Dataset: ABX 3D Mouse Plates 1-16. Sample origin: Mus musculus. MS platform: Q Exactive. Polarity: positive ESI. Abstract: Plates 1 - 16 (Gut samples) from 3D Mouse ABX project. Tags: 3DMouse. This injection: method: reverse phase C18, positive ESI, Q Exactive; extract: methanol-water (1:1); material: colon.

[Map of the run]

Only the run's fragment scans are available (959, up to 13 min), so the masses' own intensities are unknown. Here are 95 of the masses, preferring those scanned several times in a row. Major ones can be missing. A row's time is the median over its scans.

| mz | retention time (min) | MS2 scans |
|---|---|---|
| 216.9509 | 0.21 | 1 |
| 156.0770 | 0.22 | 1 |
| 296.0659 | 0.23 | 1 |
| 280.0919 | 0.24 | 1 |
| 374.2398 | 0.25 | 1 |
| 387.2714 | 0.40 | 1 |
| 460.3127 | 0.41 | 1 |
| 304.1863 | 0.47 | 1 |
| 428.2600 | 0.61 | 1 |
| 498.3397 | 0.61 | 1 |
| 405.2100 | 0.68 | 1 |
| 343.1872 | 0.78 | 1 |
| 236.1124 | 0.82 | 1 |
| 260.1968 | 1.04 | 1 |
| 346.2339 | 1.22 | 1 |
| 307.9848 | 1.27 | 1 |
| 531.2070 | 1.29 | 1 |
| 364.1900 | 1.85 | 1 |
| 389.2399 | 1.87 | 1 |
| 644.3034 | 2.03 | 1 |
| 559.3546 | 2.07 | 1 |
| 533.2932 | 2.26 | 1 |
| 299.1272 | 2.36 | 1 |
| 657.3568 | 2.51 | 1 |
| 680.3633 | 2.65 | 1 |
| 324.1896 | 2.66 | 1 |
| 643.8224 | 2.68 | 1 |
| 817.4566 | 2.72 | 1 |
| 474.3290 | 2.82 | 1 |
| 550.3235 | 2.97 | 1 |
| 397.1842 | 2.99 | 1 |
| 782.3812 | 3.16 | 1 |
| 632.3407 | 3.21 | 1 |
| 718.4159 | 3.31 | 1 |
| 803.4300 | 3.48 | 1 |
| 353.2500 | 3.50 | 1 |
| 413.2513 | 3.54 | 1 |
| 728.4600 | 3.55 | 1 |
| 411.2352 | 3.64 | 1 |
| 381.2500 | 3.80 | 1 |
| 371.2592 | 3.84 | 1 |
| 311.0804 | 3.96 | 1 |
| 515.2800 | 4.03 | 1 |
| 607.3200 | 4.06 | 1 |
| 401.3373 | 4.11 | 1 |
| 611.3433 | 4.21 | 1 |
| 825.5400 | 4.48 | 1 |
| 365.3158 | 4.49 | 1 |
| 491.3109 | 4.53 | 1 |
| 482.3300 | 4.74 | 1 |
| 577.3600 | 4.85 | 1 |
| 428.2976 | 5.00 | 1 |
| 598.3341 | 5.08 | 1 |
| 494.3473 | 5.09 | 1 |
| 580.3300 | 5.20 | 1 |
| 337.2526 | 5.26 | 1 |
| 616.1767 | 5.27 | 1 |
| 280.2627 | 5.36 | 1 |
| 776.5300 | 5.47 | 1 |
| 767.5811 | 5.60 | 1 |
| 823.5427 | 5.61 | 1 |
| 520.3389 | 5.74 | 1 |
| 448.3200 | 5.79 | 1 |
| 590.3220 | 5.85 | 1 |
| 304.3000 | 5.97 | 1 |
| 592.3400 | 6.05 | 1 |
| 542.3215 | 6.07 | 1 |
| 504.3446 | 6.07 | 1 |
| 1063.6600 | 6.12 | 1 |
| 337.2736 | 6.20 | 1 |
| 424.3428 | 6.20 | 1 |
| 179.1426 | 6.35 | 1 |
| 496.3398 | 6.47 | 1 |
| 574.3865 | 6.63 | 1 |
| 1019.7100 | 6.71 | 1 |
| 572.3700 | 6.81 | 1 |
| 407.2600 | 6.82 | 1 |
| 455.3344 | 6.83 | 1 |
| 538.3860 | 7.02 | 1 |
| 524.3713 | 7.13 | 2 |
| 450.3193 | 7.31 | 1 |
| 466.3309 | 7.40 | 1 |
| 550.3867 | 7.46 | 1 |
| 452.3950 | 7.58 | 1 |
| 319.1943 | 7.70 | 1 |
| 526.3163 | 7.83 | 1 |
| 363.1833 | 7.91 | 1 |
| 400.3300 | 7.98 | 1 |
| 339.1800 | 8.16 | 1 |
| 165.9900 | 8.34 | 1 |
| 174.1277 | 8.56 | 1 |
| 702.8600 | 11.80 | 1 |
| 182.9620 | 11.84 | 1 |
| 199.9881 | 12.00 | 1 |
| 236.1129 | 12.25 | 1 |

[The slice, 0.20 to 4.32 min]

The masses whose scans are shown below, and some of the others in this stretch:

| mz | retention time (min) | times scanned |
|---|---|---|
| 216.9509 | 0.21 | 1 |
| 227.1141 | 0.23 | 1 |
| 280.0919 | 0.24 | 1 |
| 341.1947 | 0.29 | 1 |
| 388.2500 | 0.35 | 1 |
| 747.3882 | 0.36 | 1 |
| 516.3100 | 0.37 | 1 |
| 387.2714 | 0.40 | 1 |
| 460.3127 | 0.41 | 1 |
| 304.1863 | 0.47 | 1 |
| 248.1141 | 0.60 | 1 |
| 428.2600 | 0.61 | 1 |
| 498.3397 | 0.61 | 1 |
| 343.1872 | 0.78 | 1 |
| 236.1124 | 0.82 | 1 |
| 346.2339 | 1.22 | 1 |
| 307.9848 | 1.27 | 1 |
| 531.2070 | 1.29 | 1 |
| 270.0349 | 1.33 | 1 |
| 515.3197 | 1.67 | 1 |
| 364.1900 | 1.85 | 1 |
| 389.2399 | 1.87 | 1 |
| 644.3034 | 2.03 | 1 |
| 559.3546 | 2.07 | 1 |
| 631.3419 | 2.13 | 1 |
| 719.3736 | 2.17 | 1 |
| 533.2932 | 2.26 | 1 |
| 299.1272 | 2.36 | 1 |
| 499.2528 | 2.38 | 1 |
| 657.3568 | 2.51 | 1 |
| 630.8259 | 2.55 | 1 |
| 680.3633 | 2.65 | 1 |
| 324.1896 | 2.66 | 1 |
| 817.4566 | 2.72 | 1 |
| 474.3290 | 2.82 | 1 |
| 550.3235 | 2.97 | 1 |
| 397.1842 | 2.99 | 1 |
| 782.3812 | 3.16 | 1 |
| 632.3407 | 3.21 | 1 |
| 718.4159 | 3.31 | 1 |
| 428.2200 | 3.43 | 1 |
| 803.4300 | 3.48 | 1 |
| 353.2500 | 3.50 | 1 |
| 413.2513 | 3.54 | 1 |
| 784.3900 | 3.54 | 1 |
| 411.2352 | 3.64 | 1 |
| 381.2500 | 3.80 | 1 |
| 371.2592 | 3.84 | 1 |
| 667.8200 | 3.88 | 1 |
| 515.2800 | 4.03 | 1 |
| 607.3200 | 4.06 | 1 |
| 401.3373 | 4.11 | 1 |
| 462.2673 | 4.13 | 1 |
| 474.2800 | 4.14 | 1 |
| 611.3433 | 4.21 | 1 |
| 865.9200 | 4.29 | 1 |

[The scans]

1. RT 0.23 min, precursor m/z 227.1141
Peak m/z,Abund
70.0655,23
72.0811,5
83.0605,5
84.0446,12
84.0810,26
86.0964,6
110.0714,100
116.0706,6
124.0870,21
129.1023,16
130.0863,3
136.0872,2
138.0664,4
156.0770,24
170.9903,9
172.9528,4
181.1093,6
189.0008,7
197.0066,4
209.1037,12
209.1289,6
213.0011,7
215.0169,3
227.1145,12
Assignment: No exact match. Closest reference: Histidinyl-Leucine, CC(C)CC(NC(=O)C(N)Cc1c[nH]cn1)C(=O)O ([M+H]+ 269.1608), shifted by -42.0470 (-C3H6). Formula C9H14N4O3, [M+H]+. Treat the relationship as a lead only.
Peak assignments: 227.1145 = precursor; 209.1037 = C9H13N4O2+ (loss of H2O); 181.1093 = C8H13N4O+ (loss of CH2O2); 156.0770 = C6H10N3O2+ (loss of C3H5NO); 138.0664 = C6H8N3O+ (loss of C3H7NO2); 136.0872 = C7H10N3+ (loss of C2H5NO3); 130.0863 = C6H12NO2+ (loss of C3H3N3O); 129.1023 = C6H13N2O+ (loss of C3H2N2O2); 116.0706 = C5H10NO2+; 110.0714 = C5H8N3+; 86.0964 = C5H12N+; 84.0810 = C5H10N+; 84.0446 = C4H6NO+; 83.0605 = C4H7N2+; 72.0811 = C4H10N+; 70.0655 = C4H8N+

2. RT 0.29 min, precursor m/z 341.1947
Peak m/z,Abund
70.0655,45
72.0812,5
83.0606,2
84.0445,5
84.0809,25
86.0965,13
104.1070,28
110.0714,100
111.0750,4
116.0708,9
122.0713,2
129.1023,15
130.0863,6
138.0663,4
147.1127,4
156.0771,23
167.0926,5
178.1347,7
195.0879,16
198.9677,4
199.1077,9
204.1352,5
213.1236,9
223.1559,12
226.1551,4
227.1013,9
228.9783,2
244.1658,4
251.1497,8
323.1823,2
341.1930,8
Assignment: Fragments with one fitting formula: 167.0926 C7H11N4O+, 156.0771 C6H10N3O2+, 130.0863 C6H12NO2+, 129.1023 C6H13N2O+, 116.0708 C5H10NO2+, 110.0714 C5H8N3+, 104.1070 C5H14NO+, 86.0965 C5H12N+, 84.0809 C5H10N+, 70.0655 C4H8N+. Candidate ion formulas, none certain: C17H26N4NaO2+, score 0.09. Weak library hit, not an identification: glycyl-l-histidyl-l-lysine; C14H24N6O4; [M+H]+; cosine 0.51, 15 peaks.

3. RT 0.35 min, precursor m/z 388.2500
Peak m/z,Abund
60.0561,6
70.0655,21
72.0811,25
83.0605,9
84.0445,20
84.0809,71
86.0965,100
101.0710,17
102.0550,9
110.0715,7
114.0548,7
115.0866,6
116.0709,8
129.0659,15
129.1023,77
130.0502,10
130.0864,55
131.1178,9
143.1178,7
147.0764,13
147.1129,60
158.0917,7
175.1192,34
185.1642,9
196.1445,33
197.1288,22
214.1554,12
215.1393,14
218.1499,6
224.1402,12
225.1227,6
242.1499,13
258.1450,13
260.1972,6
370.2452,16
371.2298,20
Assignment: Fragments with one fitting formula: 147.1129 C6H15N2O2+, 147.0764 C5H11N2O3+, 143.1178 C7H15N2O+, 131.1178 C6H15N2O+, 130.0864 C6H12NO2+, 130.0502 C5H8NO3+, 129.1023 C6H13N2O+, 129.0659 C5H9N2O2+, 116.0709 C5H10NO2+, 115.0866 C5H11N2O+, 114.0548 C5H8NO2+, 110.0715 C5H8N3+, 102.0550 C4H8NO2+, 101.0710 C4H9N2O+, 86.0965 C5H12N+, 84.0809 C5H10N+, 84.0445 C4H6NO+, 83.0605 C4H7N2+, 72.0811 C4H10N+, 70.0655 C4H8N+.

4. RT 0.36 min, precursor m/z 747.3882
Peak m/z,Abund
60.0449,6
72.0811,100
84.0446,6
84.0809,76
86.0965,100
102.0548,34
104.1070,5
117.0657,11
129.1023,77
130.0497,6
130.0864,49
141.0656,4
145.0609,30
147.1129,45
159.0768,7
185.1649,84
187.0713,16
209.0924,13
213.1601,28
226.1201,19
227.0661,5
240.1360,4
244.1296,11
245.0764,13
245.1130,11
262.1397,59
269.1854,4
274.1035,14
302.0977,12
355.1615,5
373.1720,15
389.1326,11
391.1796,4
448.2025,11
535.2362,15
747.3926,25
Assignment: [M+H]+ of C31H54N8O13; a weak lead is CC(C)CC(NC(=O)C(N)C(C)C)C(=O)NC(CO)C(=O)NCC(=O)NC(CCC(=O)O)C(=O)NC(CC(=O)O)C(=O)NC(CCCCN)C(=O)O or something close to it.
Peak assignments: 747.3926 = precursor; 535.2362 = C20H35N6O11+; 274.1035 = C10H16N3O6+; 269.1854 = C14H25N2O3+; 262.1397 = C10H20N3O5+; 245.1130 = C10H17N2O5+; 245.0764 = C9H13N2O6+; 244.1296 = C10H18N3O4+; 227.0661 = C9H11N2O5+; 226.1201 = C12H18O4+•; 213.1601 = C11H21N2O2+; 209.0924 = C10H13N2O3+; 187.0713 = C7H11N2O4+; 185.1649 = C10H21N2O+; 159.0768 = C6H11N2O3+; 147.1129 = C6H15N2O2+; 145.0609 = C5H9N2O3+; 130.0864 = C6H12NO2+; 130.0497 = C5H8NO3+; 129.1023 = C6H13N2O+; 117.0657 = C4H9N2O2+; 104.1070 = C5H14NO+; 102.0548 = C4H8NO2+; 86.0965 = C5H12N+; 84.0809 = C5H10N+; 84.0446 = C4H6NO+; 72.0811 = C4H10N+; 60.0449 = C2H6NO+
Ranked candidates for C31H54N8O13 [M+H]+: CC(C)CC(NC(=O)C(N)C(C)C)C(=O)NC(CO)C(=O)NCC(=O)NC(CCC(=O)O)C(=O)NC(CC(=O)O)C(=O)NC(CCCCN)C(=O)O (33%); other (67%)

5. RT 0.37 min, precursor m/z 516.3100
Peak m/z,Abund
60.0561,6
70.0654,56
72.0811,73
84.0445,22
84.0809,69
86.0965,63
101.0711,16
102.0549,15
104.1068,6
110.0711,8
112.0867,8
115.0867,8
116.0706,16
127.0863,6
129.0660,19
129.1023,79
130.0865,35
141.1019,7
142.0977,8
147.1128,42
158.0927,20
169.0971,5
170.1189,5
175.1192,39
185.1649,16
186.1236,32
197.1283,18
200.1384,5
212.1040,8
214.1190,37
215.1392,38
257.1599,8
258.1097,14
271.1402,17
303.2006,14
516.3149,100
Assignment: Candidate ion formulas, none certain: C25H46N3O6S+, score 0.67. If C25H46N3O6S+: assigned ions: 215.1392 C10H19N2O3+, 214.1190 C9H16N3O3+, 212.1040 C9H14N3O3+, 197.1283 C10H17N2O2+, 186.1236 C8H16N3O2+, 185.1649 C10H21N2O+, 169.0971 C8H13N2O2+, 158.0927 C6H12N3O2+, 147.1128 C6H15N2O2+, 142.0977 C6H12N3O+, 141.1019 C7H13N2O+, 130.0865 C6H12NO2+, 129.1023 C6H13N2O+, 129.0660 C5H9N2O2+, 127.0863 C6H11N2O+, 116.0706 C5H10NO2+, 115.0867 C5H11N2O+, 112.0867 C5H10N3+, 110.0711 C5H8N3+, 104.1068 C5H14NO+, 102.0549 C4H8NO2+, 101.0711 C4H9N2O+, 86.0965 C5H12N+, 84.0809 C5H10N+, 84.0445 C4H6NO+, 72.0811 C4H10N+, 70.0654 C4H8N+.

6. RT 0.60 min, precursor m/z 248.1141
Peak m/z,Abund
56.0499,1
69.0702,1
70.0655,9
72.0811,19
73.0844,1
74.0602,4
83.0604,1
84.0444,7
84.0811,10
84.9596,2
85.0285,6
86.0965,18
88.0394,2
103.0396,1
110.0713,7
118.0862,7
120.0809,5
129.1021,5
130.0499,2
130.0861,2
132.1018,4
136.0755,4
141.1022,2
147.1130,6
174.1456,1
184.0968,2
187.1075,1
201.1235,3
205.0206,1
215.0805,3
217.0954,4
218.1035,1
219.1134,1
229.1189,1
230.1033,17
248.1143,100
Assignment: Formula only (level 4): C11H13N5O2, [M+H]+.
Peak assignments: 248.1143 = precursor; 230.1033 = C11H12N5O+ (loss of H2O); 218.1035 = C10H12N5O+ (loss of CH2O); 217.0954 = C10H11N5O+•; 215.0805 = C10H9N5O+•; 136.0755 = C8H10NO+; 120.0809 = C8H10N+; 110.0713 = C5H8N3+; 88.0394 = C3H6NO2+; 85.0285 = C4H5O2+; 84.0811 = C5H10N+; 84.0444 = C4H6NO+; 83.0604 = C4H7N2+; 74.0602 = C3H8NO+; 72.0811 = C4H10N+; 70.0655 = C4H8N+; 69.0702 = C5H9+; 56.0499 = C3H6N+

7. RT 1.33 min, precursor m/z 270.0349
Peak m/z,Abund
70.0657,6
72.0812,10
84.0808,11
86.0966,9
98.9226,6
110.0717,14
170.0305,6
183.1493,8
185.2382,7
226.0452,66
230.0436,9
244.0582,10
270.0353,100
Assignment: Mass differences fit CO2 to 226.0452. Candidate ion formulas, none certain: C12H13ClNO2S+, score 0.46.

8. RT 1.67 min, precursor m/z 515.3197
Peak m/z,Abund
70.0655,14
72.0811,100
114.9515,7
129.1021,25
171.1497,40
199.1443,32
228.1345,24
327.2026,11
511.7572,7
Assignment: C23H43N6O7+; most likely C23H42N6O7 as [M+H]+. No structure assigned.
Peak assignments: 327.2026 = C15H27N4O4+; 228.1345 = C10H18N3O3+; 199.1443 = C10H19N2O2+; 171.1497 = C9H19N2O+; 129.1021 = C6H13N2O+; 72.0811 = C4H10N+; 70.0655 = C4H8N+

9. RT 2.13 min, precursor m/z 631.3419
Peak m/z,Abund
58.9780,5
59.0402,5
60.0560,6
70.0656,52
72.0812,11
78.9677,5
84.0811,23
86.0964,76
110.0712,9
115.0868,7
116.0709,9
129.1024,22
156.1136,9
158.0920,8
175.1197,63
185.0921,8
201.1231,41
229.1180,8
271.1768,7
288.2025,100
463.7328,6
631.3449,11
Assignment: C26H47N8O10+; most likely C26H46N8O10 as [M+H]+. No structure assigned.
Peak assignments: 631.3449 = precursor; 288.2025 = C12H26N5O3+; 271.1768 = C12H23N4O3+; 229.1180 = C10H17N2O4+; 201.1231 = C9H17N2O3+; 185.0921 = C8H13N2O3+; 175.1197 = C6H15N4O2+; 158.0920 = C6H12N3O2+; 156.1136 = C7H14N3O+; 129.1024 = C6H13N2O+; 116.0709 = C5H10NO2+; 115.0868 = C5H11N2O+; 110.0712 = C5H8N3+; 86.0964 = C5H12N+; 84.0811 = C5H10N+; 72.0812 = C4H10N+; 70.0656 = C4H8N+

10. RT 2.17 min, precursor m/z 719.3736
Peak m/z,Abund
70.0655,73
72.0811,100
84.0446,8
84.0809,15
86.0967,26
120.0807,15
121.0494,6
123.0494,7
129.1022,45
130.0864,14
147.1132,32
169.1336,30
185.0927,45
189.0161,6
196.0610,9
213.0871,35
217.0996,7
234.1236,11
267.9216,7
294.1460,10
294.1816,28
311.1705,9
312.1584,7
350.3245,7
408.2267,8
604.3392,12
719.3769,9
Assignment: C33H51N8O10+; most likely C33H50N8O10 as [M+H]+. No structure assigned.
Peak assignments: 719.3769 = precursor; 350.3245 = C15H40N7O2+; 294.1816 = C15H24N3O3+; 234.1236 = C12H16N3O2+; 213.0871 = C9H13N2O4+; 185.0927 = C8H13N2O3+; 169.1336 = C9H17N2O+; 147.1132 = C6H15N2O2+; 130.0864 = C6H12NO2+; 129.1022 = C6H13N2O+; 121.0494 = C4H9O4+; 120.0807 = C8H10N+; 86.0967 = C5H12N+; 84.0809 = C5H10N+; 84.0446 = C4H6NO+; 72.0811 = C4H10N+; 70.0655 = C4H8N+
Ranked candidates for C33H50N8O10 [M+H]+: CC(C)C(NC(=O)C1CCCN1C(=O)C(N)CC(=O)O)C(=O)NC(CC(N)=O)C(=O)NC(Cc1ccccc1)C(=O)NC(CCCCN)C(=O)O (in silico) (17%); other (83%)

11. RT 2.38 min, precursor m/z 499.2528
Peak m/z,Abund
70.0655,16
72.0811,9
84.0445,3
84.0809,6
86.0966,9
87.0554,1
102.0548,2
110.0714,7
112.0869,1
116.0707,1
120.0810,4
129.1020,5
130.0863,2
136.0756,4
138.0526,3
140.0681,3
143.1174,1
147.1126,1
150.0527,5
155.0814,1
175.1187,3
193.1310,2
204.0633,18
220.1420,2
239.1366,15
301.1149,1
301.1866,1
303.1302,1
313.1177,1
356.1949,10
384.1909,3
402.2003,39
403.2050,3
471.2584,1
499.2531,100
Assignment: C24H36N4NaO6+; most likely C24H36N4O6 as [M+Na]+. No structure assigned. This ion alone may not settle the call.
Peak assignments: 499.2531 = precursor; 402.2003 = C19H29N3NaO5+ (loss of C5H7NO); 356.1949 = C18H27N3NaO3+; 239.1366 = C10H20N2NaO3+; 220.1420 = C10H19N3NaO+; 204.0633 = C9H11NNaO3+; 193.1310 = C9H18N2NaO+; 175.1187 = C6H15N4O2+; 150.0527 = C6H9NNaO2+; 140.0681 = C5H11NNaO2+; 138.0526 = C5H9NNaO2+; 136.0756 = C8H10NO+; 130.0863 = C6H12NO2+; 129.1020 = C6H13N2O+; 120.0810 = C8H10N+; 110.0714 = C5H8N3+; 102.0548 = C4H8NO2+; 86.0966 = C5H12N+; 84.0809 = C5H10N+; 84.0445 = C4H6NO+; 72.0811 = C4H10N+; 70.0655 = C4H8N+

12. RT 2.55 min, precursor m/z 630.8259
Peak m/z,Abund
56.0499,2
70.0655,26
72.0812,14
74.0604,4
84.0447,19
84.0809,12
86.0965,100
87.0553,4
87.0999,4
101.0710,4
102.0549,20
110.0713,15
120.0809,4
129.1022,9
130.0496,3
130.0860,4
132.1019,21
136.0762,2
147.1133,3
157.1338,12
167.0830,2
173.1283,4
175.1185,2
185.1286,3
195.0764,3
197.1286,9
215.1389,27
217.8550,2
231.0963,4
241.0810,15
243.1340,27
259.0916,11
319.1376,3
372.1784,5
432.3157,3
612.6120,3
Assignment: Fragments with one fitting formula: 157.1338 C8H17N2O+, 132.1019 C6H14NO2+, 129.1022 C6H13N2O+, 110.0713 C5H8N3+, 102.0549 C4H8NO2+, 86.0965 C5H12N+, 84.0809 C5H10N+, 84.0447 C4H6NO+, 72.0812 C4H10N+, 70.0655 C4H8N+.

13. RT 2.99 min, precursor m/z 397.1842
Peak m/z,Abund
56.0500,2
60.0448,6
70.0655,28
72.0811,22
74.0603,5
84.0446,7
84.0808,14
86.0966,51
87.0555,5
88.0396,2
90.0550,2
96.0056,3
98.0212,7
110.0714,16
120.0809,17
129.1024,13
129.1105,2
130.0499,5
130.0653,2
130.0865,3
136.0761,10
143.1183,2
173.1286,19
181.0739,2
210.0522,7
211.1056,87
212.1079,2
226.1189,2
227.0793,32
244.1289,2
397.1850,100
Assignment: Fragments with one fitting formula: 173.1286 C8H17N2O2+, 136.0761 C8H10NO+, 130.0499 C5H8NO3+, 129.1024 C6H13N2O+, 120.0809 C8H10N+, 110.0714 C5H8N3+, 87.0555 C3H7N2O+, 86.0966 C5H12N+, 84.0808 C5H10N+, 84.0446 C4H6NO+, 74.0603 C3H8NO+, 72.0811 C4H10N+, 70.0655 C4H8N+, 60.0448 C2H6NO+.

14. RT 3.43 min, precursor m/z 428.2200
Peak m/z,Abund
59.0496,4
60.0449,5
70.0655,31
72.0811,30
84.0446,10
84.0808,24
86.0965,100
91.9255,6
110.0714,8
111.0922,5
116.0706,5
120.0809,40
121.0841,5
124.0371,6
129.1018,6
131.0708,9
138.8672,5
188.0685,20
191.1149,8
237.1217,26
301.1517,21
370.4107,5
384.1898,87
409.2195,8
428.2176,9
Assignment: Fragments with one fitting formula: 131.0708 C6H11O3+, 120.0809 C8H10N+, 116.0706 C5H10NO2+, 110.0714 C5H8N3+, 86.0965 C5H12N+, 84.0808 C5H10N+, 84.0446 C4H6NO+, 72.0811 C4H10N+, 70.0655 C4H8N+.

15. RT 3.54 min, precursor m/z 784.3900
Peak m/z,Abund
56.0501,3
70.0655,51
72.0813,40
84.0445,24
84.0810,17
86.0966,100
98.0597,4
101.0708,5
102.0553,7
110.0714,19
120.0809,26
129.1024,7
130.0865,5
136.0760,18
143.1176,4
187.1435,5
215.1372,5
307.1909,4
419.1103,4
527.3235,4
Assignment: Fragments with one fitting formula: 136.0760 C8H10NO+, 130.0865 C6H12NO2+, 129.1024 C6H13N2O+, 120.0809 C8H10N+, 110.0714 C5H8N3+, 102.0553 C4H8NO2+, 86.0966 C5H12N+, 84.0810 C5H10N+, 84.0445 C4H6NO+, 72.0813 C4H10N+, 70.0655 C4H8N+.

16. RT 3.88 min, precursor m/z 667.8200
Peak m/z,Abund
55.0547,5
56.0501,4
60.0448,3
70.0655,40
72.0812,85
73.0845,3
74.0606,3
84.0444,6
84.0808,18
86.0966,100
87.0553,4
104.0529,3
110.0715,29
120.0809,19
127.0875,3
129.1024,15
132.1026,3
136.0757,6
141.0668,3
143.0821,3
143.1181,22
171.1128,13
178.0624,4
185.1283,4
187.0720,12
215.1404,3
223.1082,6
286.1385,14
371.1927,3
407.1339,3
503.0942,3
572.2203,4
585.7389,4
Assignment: Fragments with one fitting formula: 171.1128 C8H15N2O2+, 143.1181 C7H15N2O+, 136.0757 C8H10NO+, 129.1024 C6H13N2O+, 120.0809 C8H10N+, 110.0715 C5H8N3+, 86.0966 C5H12N+, 84.0808 C5H10N+, 84.0444 C4H6NO+, 72.0812 C4H10N+, 70.0655 C4H8N+, 55.0547 C4H7+.

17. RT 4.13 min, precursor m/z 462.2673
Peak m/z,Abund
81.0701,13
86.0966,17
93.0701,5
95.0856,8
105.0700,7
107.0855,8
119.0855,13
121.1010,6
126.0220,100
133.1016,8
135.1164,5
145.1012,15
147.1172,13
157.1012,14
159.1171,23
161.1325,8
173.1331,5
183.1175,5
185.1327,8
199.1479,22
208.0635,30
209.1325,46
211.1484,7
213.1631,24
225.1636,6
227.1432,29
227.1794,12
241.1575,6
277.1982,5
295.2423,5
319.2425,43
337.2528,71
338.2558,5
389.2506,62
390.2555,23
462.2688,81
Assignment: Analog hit: Taurocholic acid | CC(CCC(=O)NCCS(=O)(=O)O)C1CCC2C3C(O)CC4CC(O)CCC4(C)C3CC(O)C12C | [M+H-2H2O]+ | delta -18.0106 | -H2O. That gives C26H40NO4S+. The scaffold is a hypothesis.
Peak assignments: 462.2688 = precursor; 337.2528 = C24H33O+; 319.2425 = C24H31+; 295.2423 = C22H31+; 277.1982 = C18H29S+; 227.1794 = C17H23+; 227.1432 = C16H19O+; 225.1636 = C17H21+; 213.1631 = C16H21+; 211.1484 = C16H19+; 209.1325 = C16H17+; 208.0635 = C7H14NO4S+; 199.1479 = C15H19+; 185.1327 = C14H17+; 183.1175 = C14H15+; 173.1331 = C13H17+; 161.1325 = C12H17+; 159.1171 = C12H15+; 157.1012 = C12H13+; 147.1172 = C11H15+; 145.1012 = C11H13+; 133.1016 = C10H13+; 126.0220 = C2H8NO3S+; 119.0855 = C9H11+; 107.0855 = C8H11+; 105.0700 = C8H9+; 95.0856 = C7H11+; 81.0701 = C6H9+

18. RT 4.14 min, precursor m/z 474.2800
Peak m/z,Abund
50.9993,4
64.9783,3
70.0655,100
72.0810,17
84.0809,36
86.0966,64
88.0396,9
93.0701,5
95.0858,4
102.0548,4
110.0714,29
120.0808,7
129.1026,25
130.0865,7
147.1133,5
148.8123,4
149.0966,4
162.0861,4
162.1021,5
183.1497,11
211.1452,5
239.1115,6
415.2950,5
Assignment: Fragments with one fitting formula: 147.1133 C6H15N2O2+, 130.0865 C6H12NO2+, 129.1026 C6H13N2O+, 120.0808 C8H10N+, 110.0714 C5H8N3+, 93.0701 C7H9+, 88.0396 C3H6NO2+, 86.0966 C5H12N+, 84.0809 C5H10N+, 72.0810 C4H10N+, 70.0655 C4H8N+.

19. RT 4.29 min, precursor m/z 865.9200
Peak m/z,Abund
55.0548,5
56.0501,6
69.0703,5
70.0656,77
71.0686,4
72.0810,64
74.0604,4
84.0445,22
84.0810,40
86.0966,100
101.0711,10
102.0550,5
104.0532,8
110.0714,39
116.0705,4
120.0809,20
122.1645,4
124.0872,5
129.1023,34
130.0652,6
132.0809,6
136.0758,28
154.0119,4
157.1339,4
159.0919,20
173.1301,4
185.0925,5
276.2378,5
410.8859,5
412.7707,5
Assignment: Fragments with one fitting formula: 159.0919 C10H11N2+, 136.0758 C8H10NO+, 132.0809 C9H10N+, 130.0652 C9H8N+, 129.1023 C6H13N2O+, 120.0809 C8H10N+, 110.0714 C5H8N3+, 101.0711 C4H9N2O+, 86.0966 C5H12N+, 84.0810 C5H10N+, 84.0445 C4H6NO+, 72.0810 C4H10N+, 70.0656 C4H8N+, 69.0703 C5H9+, 56.0501 C3H6N+.

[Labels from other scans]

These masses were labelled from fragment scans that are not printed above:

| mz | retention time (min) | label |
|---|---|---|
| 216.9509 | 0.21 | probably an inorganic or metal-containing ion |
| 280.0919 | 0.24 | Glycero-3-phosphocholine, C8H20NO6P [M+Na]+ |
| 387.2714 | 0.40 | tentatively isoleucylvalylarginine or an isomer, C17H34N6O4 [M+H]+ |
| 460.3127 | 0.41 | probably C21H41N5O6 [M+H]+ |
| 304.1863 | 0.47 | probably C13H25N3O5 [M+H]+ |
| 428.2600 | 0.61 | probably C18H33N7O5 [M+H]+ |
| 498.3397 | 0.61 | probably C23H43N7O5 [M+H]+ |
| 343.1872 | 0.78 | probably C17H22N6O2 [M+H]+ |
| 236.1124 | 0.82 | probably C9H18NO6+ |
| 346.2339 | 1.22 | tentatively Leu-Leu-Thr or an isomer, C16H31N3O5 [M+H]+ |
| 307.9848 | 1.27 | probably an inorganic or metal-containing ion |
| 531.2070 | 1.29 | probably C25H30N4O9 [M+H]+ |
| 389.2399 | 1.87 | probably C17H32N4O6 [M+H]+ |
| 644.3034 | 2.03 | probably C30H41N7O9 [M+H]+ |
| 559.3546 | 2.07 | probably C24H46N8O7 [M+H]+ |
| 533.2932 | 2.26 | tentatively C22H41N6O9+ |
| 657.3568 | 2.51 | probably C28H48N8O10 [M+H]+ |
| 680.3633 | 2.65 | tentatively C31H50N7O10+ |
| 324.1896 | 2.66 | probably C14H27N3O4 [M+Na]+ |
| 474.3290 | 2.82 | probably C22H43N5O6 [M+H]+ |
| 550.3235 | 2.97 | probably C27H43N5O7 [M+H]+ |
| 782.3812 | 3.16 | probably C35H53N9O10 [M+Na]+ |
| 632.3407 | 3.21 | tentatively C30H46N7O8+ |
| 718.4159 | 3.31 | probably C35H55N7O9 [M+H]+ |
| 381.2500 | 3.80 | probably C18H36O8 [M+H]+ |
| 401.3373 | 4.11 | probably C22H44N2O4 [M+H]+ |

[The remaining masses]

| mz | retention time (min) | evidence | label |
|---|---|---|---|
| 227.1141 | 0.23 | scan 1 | probably C9H14N4O3 [M+H]+ |
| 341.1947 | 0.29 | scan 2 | unknown |
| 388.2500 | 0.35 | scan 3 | unknown |
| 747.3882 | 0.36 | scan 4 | tentatively CC(C)CC(NC(=O)C(N)C(C)C)C(=O)NC(CO)C(=O)NCC(=O)NC(CCC(=O)O)C(=O)NC(CC(=O)O)C(=O)NC(CCCCN)C(=O)O or an isomer, C31H54N8O13 [M+H]+ |
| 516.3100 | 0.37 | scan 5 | unknown |
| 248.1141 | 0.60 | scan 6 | probably C11H13N5O2 [M+H]+ |
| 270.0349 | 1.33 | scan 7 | unknown |
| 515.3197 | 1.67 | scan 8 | probably C23H42N6O7 [M+H]+ |
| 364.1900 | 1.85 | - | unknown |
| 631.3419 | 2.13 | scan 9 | probably C26H46N8O10 [M+H]+ |
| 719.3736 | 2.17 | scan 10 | probably C33H50N8O10 [M+H]+ |
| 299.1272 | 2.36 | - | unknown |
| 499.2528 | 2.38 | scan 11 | probably C24H36N4O6 [M+Na]+ |
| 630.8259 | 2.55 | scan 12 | unknown |
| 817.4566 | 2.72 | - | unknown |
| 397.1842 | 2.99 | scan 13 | unknown |
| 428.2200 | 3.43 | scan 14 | unknown |
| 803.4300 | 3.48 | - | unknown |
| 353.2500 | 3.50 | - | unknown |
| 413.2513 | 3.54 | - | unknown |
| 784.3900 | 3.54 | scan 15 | unknown |
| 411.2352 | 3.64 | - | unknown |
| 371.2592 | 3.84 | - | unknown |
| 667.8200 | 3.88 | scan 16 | unknown |
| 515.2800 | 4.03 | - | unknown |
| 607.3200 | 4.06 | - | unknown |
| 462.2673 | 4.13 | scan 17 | C26H40NO4S+ |
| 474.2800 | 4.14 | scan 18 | unknown |
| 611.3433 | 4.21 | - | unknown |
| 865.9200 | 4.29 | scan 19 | unknown |